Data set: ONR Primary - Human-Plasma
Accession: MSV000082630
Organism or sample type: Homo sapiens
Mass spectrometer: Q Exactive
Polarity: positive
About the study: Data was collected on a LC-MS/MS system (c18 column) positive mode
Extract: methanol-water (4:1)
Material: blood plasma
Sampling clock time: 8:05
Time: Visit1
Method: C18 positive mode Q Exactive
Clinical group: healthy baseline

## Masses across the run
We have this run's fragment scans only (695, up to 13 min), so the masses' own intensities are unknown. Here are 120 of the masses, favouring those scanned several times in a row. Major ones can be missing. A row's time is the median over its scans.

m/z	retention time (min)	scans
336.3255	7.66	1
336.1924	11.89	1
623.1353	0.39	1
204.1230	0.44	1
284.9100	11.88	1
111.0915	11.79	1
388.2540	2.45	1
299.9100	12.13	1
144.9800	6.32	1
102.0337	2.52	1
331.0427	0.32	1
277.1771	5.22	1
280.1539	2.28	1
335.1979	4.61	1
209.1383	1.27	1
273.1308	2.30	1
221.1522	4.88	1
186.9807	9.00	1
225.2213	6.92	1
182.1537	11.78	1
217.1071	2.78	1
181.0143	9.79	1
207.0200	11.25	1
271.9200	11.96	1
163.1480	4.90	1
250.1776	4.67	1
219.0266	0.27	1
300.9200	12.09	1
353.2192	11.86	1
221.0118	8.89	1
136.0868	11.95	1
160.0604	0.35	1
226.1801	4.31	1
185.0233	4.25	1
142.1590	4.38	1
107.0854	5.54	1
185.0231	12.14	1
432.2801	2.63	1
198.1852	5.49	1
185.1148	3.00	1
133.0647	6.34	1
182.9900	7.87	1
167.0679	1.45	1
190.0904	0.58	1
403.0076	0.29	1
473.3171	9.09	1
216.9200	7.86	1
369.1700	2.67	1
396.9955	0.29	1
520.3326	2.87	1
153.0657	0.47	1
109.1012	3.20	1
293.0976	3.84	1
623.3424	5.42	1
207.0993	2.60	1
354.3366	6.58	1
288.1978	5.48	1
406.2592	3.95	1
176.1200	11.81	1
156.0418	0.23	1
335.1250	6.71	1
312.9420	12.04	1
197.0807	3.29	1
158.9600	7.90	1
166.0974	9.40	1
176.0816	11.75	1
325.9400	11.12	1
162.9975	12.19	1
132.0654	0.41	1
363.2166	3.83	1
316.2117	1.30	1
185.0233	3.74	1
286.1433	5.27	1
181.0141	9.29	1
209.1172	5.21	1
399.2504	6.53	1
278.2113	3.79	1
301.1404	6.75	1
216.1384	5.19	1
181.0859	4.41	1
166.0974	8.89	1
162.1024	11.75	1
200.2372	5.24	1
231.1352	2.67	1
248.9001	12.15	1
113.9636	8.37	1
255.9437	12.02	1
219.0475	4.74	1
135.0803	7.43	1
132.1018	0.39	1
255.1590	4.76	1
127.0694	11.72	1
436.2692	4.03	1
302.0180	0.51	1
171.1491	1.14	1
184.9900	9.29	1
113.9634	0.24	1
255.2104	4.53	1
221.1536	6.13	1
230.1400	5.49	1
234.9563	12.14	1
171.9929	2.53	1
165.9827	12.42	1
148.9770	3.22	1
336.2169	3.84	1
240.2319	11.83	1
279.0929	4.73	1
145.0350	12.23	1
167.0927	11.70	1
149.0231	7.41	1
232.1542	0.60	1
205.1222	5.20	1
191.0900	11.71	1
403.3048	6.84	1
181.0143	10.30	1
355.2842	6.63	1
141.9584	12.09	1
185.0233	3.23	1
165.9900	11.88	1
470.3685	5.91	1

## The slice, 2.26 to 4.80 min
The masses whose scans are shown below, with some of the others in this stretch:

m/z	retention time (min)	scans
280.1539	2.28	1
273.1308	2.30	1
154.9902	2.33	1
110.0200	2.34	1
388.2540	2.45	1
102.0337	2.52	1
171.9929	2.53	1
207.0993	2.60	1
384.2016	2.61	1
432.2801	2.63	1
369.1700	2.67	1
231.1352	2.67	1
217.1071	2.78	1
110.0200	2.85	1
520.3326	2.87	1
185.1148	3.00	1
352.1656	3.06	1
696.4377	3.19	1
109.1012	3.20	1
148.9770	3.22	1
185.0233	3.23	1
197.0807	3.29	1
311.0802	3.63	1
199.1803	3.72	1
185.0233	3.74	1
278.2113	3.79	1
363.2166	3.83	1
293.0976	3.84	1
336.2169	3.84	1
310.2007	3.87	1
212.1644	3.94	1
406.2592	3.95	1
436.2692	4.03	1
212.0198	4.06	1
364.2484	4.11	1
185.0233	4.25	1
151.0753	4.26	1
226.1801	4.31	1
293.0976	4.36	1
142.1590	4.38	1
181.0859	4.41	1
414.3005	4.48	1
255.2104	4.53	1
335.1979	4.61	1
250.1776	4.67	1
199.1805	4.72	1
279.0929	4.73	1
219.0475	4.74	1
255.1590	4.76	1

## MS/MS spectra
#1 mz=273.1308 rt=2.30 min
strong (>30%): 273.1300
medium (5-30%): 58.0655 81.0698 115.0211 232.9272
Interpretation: Reads as inorganic or metal-containing ion. This scan alone may not settle the call.

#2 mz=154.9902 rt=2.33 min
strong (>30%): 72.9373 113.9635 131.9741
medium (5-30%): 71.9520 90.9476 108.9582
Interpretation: Reads as inorganic or metal-containing ion.

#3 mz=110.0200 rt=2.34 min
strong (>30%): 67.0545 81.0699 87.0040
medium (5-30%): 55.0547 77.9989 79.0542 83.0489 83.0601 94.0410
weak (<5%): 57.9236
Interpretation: Reads as inorganic or metal-containing ion. This scan alone may not settle the call.

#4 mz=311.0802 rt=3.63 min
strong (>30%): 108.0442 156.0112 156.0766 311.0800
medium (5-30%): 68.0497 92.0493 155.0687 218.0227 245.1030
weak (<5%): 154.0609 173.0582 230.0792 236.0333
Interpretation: [M+H]+ of Sulfadimethoxine (C12H14N4O4S); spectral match. COc1cc(NS(=O)(=O)c2ccc(N)cc2)nc(OC)n1 Alternative with the same formula: Sulfadoxine (COc1ncnc(NS(=O)(=O)c2ccc(N)cc2)c1OC).
Annotated peaks:
- 92.0493 = C6H6N+
- 108.0442 = C6H6NO+
- 154.0609 = C6H8N3O2+ loss of C6H7NO2S
- 156.0112 = C6H6NO2S+ loss of C6H9N3O2
- 156.0766 = C6H10N3O2+ loss of C6H5NO2S
- 218.0227 = C6H8N3O4S+ loss of C6H7N
- 245.1030 = C12H13N4O2+ loss of H2O2S
- 311.0800 = C12H15N4O4S+ (precursor)

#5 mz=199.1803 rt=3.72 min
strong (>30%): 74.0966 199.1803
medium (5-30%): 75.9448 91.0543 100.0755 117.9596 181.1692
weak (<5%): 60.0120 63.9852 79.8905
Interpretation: Likely formula C11H22N2O ([M+H]+, ion C11H23N2O+). Likely class: Organic carbonic acids and derivatives.
Ranked candidates for C11H22N2O [M+H]+:
- 3-cyclohexyl-1,1-diethylurea, CCN(CC)C(=O)NC1CCCCC1, p=0.20
- none of these, p=0.80
Annotated peaks:
- 74.0966 = C4H12N+ loss of C7H11NO
- 91.0543 = C7H7+
- 100.0755 = C5H10NO+ loss of C6H13N
- 181.1692 = C11H21N2+ loss of H2O
- 199.1803 = C11H23N2O+ (precursor)

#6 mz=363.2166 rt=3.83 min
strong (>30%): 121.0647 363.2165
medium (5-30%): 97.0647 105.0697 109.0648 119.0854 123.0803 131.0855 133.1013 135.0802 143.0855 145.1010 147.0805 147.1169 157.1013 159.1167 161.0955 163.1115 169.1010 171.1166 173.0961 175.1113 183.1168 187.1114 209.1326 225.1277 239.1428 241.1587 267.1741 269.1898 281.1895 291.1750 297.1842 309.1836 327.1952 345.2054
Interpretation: C21H30O5, seen as [M+H]+. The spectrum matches Hydrocortisone, CC12CCC(=O)C=C1CCC1C2C(O)CC2(C)C1CCC2(O)C(=O)CO (MSI level 2).
Annotated peaks:
- 97.0647 = C6H9O+
- 105.0697 = C8H9+
- 109.0648 = C7H9O+
- 119.0854 = C9H11+
- 121.0647 = C8H9O+
- 123.0803 = C8H11O+
- 131.0855 = C10H11+
- 135.0802 = C9H11O+
- 143.0855 = C11H11+
- 145.1010 = C11H13+
- 147.0805 = C10H11O+
- 147.1169 = C11H15+
- 157.1013 = C12H13+
- 159.1167 = C12H15+
- 161.0955 = C11H13O+
- 163.1115 = C11H15O+
- 169.1010 = C13H13+ loss of C8H18O5
- 171.1166 = C13H15+ loss of C8H16O5
- 173.0961 = C12H13O+ loss of C9H18O4
- 175.1113 = C12H15O+ loss of C9H16O4
- 183.1168 = C14H15+ loss of C7H16O5
- 187.1114 = C13H15O+ loss of C8H16O4
- 241.1587 = C17H21O+ loss of C4H10O4
- 267.1741 = C19H23O+
- 269.1898 = C19H25O+ loss of C2H6O4
- 281.1895 = C20H25O+
- 291.1750 = C21H23O+
- 297.1842 = C20H25O2+
- 309.1836 = C21H25O2+ loss of 3 H2O
- 327.1952 = C21H27O3+ loss of 2 H2O
- 345.2054 = C21H29O4+ loss of H2O
- 363.2165 = C21H31O5+ (precursor)

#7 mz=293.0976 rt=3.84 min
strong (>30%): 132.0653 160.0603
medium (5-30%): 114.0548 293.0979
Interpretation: EDTA, O=C(O)CN(CCN(CC(=O)O)CC(=O)O)CC(=O)O; C10H16N2O8, [M+H]+. No standard was run.
Ranked candidates for C10H16N2O8 [M+H]+:
- EDTA, O=C(O)CN(CCN(CC(=O)O)CC(=O)O)CC(=O)O, p=0.94
- none of these, p=0.06
Annotated peaks:
- 114.0548 = C5H8NO2+ loss of C5H9NO6
- 132.0653 = C5H10NO3+ loss of C5H7NO5
- 160.0603 = C6H10NO4+ from *CCN(CC(=O)O)CC(=O)O
- 293.0979 = C10H17N2O8+ (precursor)

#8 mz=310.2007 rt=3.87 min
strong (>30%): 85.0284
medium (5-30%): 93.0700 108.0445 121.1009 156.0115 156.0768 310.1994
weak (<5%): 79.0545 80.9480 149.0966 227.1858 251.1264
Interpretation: acylcarnitine; CAR 10:3; C17H27NO4; [M+H]+.
Annotated peaks:
- 85.0284 = C4H5O2+
- 93.0700 = C7H9+
- 108.0445 = C6H6NO+
- 121.1009 = C9H13+ loss of C8H15NO4
- 310.1994 = C17H28NO4+ (precursor)

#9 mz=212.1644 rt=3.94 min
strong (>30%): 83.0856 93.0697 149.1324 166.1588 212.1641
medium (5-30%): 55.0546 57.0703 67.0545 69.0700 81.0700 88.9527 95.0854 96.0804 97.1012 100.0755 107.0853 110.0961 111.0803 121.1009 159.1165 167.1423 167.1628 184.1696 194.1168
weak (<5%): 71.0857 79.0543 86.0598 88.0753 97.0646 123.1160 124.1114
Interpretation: The ion is C12H22NO2+.
Annotated peaks:
- 55.0546 = C4H7+ loss of C8H15NO2
- 57.0703 = C4H9+ loss of C8H13NO2
- 67.0545 = C5H7+ loss of C7H15NO2
- 69.0700 = C5H9+ loss of C7H13NO2
- 71.0857 = C5H11+ loss of C7H11NO2
- 81.0700 = C6H9+ loss of C6H13NO2
- 83.0856 = C6H11+ loss of C6H11NO2
- 88.0753 = C4H10NO+ loss of C8H12O
- 93.0697 = C7H9+ loss of C5H13NO2
- 95.0854 = C7H11+ loss of C5H11NO2
- 96.0804 = C6H10N+ loss of C6H12O2
- 97.0646 = C6H9O+ loss of C6H13NO
- 97.1012 = C7H13+ loss of C5H9NO2
- 100.0755 = C5H10NO+ loss of C7H12O
- 107.0853 = C8H11+ loss of C4H11NO2
- 110.0961 = C7H12N+ loss of C5H10O2
- 111.0803 = C7H11O+ loss of C5H11NO
- 121.1009 = C9H13+ loss of C3H9NO2
- 149.1324 = C11H17+ loss of CH5NO2
- 159.1165 = C12H15+ loss of 2 H2O + NH3
- 166.1588 = C11H20N+ loss of CH2O2
- 167.1423 = C11H19O+ loss of CH3NO
- 184.1696 = C11H22NO+ loss of CO
- 212.1641 = C12H22NO2+ (precursor)

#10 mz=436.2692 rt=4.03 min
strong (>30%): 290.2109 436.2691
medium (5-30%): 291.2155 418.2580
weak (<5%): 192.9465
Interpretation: Likely formula C24H37NO6 ([M+H]+, ion C24H38NO6+).
Annotated peaks:
- 290.2109 = C18H28NO2+ loss of C6H10O4
- 418.2580 = C24H36NO5+ loss of H2O
- 436.2691 = C24H38NO6+ (precursor)

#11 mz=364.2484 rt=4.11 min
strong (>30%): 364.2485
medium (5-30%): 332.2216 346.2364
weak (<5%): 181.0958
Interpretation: The ion is C21H34NO4+.
Ranked candidates for C21H33NO4 [M+H]+:
- Cardiopetalidine, CCN1CC2(C)CCC(O)C34C5CC6CCC(O)(C5C6O)C(O)(CC23)C14, p=0.13
- COc1cc2c(cc1OCCCO)CCN1CC(CC(C)C)C(O)CC21, p=0.10
- CCN1CC2(C)CCC(O)C34C5CC6C(O)CC(O)(C(CC23)C14)C5C6O, p=0.06
- none of these, p=0.71
Annotated peaks:
- 332.2216 = C20H30NO3+ loss of CH4O
- 346.2364 = C21H32NO3+ loss of H2O
- 364.2485 = C21H34NO4+ (precursor)

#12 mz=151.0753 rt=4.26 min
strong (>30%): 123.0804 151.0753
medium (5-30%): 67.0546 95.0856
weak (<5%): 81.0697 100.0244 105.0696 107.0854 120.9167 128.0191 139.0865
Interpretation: The ion is C9H11O2+.
Annotated peaks:
- 67.0546 = C5H7+ loss of C4H4O2
- 81.0697 = C6H9+ loss of C3H2O2
- 95.0856 = C7H11+ loss of C2O2
- 105.0696 = C8H9+ loss of CH2O2
- 107.0854 = C8H11+ loss of CO2
- 123.0804 = C8H11O+ loss of CO
- 151.0753 = C9H11O2+ (precursor)

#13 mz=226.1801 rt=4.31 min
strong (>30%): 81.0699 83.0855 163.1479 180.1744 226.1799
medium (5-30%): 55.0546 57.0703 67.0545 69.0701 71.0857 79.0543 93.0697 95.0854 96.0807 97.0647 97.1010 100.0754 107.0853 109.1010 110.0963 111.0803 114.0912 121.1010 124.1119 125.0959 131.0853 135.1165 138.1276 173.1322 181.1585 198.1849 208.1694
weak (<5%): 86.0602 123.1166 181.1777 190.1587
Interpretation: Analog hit: FA 13:1;O2 | [M+H-H2O]+ | delta -0.9840 | +HN -O. That gives C13H24NO2+. Most simply O replaced by NH (such as acid to amide), position undetermined. Treat the relationship as a lead only.
Annotated peaks:
- 55.0546 = C4H7+ loss of C9H17NO2
- 57.0703 = C4H9+ loss of C9H15NO2
- 67.0545 = C5H7+ loss of C8H17NO2
- 69.0701 = C5H9+ loss of C8H15NO2
- 71.0857 = C5H11+ loss of C8H13NO2
- 79.0543 = C6H7+ loss of C7H17NO2
- 81.0699 = C6H9+ loss of C7H15NO2
- 83.0855 = C6H11+ loss of C7H13NO2
- 93.0697 = C7H9+ loss of C6H15NO2
- 95.0854 = C7H11+ loss of C6H13NO2
- 96.0807 = C6H10N+ loss of C7H14O2
- 97.0647 = C6H9O+ loss of C7H15NO
- 97.1010 = C7H13+ loss of C6H11NO2
- 100.0754 = C5H10NO+ loss of C8H14O
- 107.0853 = C8H11+ loss of C5H13NO2
- 109.1010 = C8H13+ loss of C5H11NO2
- 110.0963 = C7H12N+ loss of C6H12O2
- 111.0803 = C7H11O+ loss of C6H13NO
- 114.0912 = C6H12NO+ loss of C7H12O
- 121.1010 = C9H13+ loss of C4H11NO2
- 123.1166 = C9H15+ loss of C4H9NO2
- 124.1119 = C8H14N+ loss of C5H10O2
- 125.0959 = C8H13O+ loss of C5H11NO
- 135.1165 = C10H15+ loss of C3H9NO2
- 138.1276 = C9H16N+ loss of C4H8O2
- 163.1479 = C12H19+ loss of CH5NO2
- 180.1744 = C12H22N+ loss of CH2O2
- 181.1585 = C12H21O+ loss of CH3NO
- 226.1799 = C13H24NO2+ (precursor)

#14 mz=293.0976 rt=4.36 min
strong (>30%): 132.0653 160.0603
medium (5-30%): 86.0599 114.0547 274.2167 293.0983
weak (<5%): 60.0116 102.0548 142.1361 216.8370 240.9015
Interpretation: EDTA, O=C(O)CN(CCN(CC(=O)O)CC(=O)O)CC(=O)O; C10H16N2O8, [M+H]+. No standard was run.
Ranked candidates for C10H16N2O8 [M+H]+:
- EDTA, O=C(O)CN(CCN(CC(=O)O)CC(=O)O)CC(=O)O, p=0.90
- none of these, p=0.10
Annotated peaks:
- 86.0599 = C4H8NO+
- 114.0547 = C5H8NO2+ loss of C5H9NO6
- 132.0653 = C5H10NO3+ loss of C5H7NO5
- 160.0603 = C6H10NO4+ from *CCN(CC(=O)O)CC(=O)O
- 293.0983 = C10H17N2O8+ (precursor)

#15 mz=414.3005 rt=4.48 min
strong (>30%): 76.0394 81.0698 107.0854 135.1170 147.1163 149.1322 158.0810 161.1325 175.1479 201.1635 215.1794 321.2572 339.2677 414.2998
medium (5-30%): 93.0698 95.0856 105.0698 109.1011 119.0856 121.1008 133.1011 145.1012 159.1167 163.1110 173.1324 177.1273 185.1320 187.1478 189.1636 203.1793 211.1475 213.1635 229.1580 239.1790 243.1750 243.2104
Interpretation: C26H43NO5, seen as [M+H-2H2O]+. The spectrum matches Glycoursodeoxycholic acid, CC(CCC(=O)NCC(=O)O)C1CCC2C3C(O)CC4CC(O)CCC4(C)C3CCC12C (MSI level 2). The spectrum does not separate it from glycodeoxycholic acid (CC(CCC(=O)NCC(=O)O)C1CCC2C3CCC4CC(O)CCC4(C)C3CC(O)C12C).
Annotated peaks:
- 76.0394 = C2H6NO2+
- 81.0698 = C6H9+
- 93.0698 = C7H9+
- 95.0856 = C7H11+
- 105.0698 = C8H9+
- 107.0854 = C8H11+
- 109.1011 = C8H13+
- 119.0856 = C9H11+
- 121.1008 = C9H13+
- 133.1011 = C10H13+
- 135.1170 = C10H15+
- 145.1012 = C11H13+
- 147.1163 = C11H15+
- 149.1322 = C11H17+
- 158.0810 = C7H12NO3+
- 159.1167 = C12H15+
- 161.1325 = C12H17+
- 163.1110 = C11H15O+
- 173.1324 = C13H17+
- 175.1479 = C13H19+
- 177.1273 = C12H17O+
- 185.1320 = C14H17+
- 187.1478 = C14H19+
- 189.1636 = C14H21+
- 201.1635 = C15H21+
- 203.1793 = C15H23+
- 211.1475 = C16H19+
- 213.1635 = C16H21+
- 215.1794 = C16H23+ loss of C10H17NO3
- 229.1580 = C16H21O+ loss of C10H19NO2
- 239.1790 = C18H23+ loss of C8H17NO3
- 243.2104 = C18H27+ loss of C8H13NO3
- 321.2572 = C24H33+ loss of C2H7NO3
- 339.2677 = C24H35O+ loss of C2H5NO2
- 414.2998 = C26H40NO3+ (precursor)

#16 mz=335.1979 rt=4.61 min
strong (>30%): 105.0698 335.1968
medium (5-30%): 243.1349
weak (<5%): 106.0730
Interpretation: Likely formula C19H22N6 ([M+H]+, ion C19H23N6+).
Ranked candidates for C19H22N6 [M+H]+:
- 2-N,4-N-bis(2-phenylethyl)-1,3,5-triazine-2,4,6-triamine, Nc1nc(NCCc2ccccc2)nc(NCCc2ccccc2)n1, p=0.05
- Cc1ccccc1CNc1nc(N)nc(NCc2ccccc2C)n1 (in silico), p=0.05
- Cc1ccc(CNc2nc(N)nc(NCc3ccc(C)cc3)n2)cc1 (in silico), p=0.03
- none of these, p=0.87
Annotated peaks:
- 105.0698 = C8H9+
- 243.1349 = C12H15N6+ loss of C7H8
- 335.1968 = C19H23N6+ (precursor)

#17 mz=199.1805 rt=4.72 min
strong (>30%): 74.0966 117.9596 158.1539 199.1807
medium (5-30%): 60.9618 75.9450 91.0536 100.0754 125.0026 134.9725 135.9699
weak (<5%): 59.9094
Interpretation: The ion is C11H23N2O+.
Annotated peaks:
- 74.0966 = C4H12N+ loss of C7H11NO
- 91.0536 = C7H7+
- 100.0754 = C5H10NO+ loss of C6H13N
- 158.1539 = C9H20NO+ loss of C2H3N
- 199.1807 = C11H23N2O+ (precursor)

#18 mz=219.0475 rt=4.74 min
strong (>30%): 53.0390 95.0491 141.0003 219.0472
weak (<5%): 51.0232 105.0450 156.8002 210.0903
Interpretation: [M+H]+ of Diphenylsulfone (C12H10O2S); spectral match. O=S(=O)(c1ccccc1)c1ccccc1.
Annotated peaks:
- 51.0232 = C4H3+ loss of C8H8O2S
- 53.0390 = C4H5+ loss of C8H6O2S
- 95.0491 = C6H7O+ loss of C6H4OS
- 141.0003 = C6H5O2S+ from *S(=O)(=O)c1ccccc1
- 219.0472 = C12H11O2S+ (precursor)

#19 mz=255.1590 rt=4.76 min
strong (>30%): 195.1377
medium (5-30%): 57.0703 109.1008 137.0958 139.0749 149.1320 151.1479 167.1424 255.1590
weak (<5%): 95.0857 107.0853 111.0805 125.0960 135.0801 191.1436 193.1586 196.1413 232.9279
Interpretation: Likely formula C14H22O4 ([M+H]+, ion C14H23O4+).
Annotated peaks:
- 57.0703 = C4H9+ loss of C10H14O4
- 109.1008 = C8H13+ loss of C6H10O4
- 135.0801 = C9H11O+ loss of C5H12O3
- 137.0958 = C9H13O+ loss of C5H10O3
- 139.0749 = C8H11O2+ loss of C6H12O2
- 149.1320 = C11H17+ loss of C3H6O4
- 151.1479 = C11H19+ loss of C3H4O4
- 167.1424 = C11H19O+ loss of C3H4O3
- 195.1377 = C12H19O2+ loss of C2H4O2
- 255.1590 = C14H23O4+ (precursor)

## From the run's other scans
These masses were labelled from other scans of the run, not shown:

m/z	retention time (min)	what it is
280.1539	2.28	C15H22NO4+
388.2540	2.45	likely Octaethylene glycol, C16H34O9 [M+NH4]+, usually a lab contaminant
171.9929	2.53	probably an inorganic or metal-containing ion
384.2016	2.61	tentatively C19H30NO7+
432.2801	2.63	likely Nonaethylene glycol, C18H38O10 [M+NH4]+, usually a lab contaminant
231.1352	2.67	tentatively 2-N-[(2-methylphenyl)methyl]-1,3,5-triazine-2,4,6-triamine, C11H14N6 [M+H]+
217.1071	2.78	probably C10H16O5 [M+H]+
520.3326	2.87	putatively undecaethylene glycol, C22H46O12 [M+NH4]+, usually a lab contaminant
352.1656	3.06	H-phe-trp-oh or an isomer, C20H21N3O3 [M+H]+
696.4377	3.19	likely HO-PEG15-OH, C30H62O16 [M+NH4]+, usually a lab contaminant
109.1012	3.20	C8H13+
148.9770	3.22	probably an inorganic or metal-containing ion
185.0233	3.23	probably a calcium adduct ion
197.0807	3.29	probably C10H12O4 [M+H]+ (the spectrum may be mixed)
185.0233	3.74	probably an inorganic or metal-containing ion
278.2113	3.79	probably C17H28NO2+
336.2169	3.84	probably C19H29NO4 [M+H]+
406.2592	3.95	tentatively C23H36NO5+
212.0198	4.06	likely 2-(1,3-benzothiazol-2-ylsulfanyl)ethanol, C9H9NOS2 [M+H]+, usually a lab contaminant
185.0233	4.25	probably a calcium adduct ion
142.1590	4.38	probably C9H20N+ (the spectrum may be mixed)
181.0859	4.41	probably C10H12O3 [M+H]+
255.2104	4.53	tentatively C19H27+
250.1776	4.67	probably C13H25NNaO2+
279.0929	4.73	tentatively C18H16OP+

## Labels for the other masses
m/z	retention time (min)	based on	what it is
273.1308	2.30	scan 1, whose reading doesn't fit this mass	no label
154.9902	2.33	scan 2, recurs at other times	probably an inorganic or metal-containing ion (perhaps background, or a peak's tail)
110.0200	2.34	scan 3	probably an inorganic or metal-containing ion
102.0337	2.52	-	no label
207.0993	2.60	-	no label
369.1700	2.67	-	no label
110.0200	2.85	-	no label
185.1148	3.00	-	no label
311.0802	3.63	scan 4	putatively Sulfadimethoxine or an isomer, C12H14N4O4S [M+H]+, often an added standard
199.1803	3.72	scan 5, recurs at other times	probably C11H22N2O [M+H]+ (perhaps background, or a peak's tail)
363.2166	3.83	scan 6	putatively Hydrocortisone, C21H30O5 [M+H]+
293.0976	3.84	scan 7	EDTA, C10H16N2O8 [M+H]+, usually a lab contaminant
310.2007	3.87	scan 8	CAR 10:3, C17H27NO4 [M+H]+
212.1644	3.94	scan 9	C12H22NO2+
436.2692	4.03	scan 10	probably C24H37NO6 [M+H]+
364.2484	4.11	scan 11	C21H34NO4+
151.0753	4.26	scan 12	C9H11O2+
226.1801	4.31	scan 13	C13H24NO2+
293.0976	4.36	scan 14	EDTA, C10H16N2O8 [M+H]+, usually a lab contaminant
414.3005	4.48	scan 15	putatively Glycoursodeoxycholic acid or an isomer, C26H43NO5 [M+H-2H2O]+
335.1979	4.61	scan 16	probably C19H22N6 [M+H]+
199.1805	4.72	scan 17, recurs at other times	C11H23N2O+ (perhaps background, or a peak's tail)
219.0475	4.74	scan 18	putatively Diphenylsulfone, C12H10O2S [M+H]+, usually a lab contaminant
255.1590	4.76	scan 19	probably C14H22O4 [M+H]+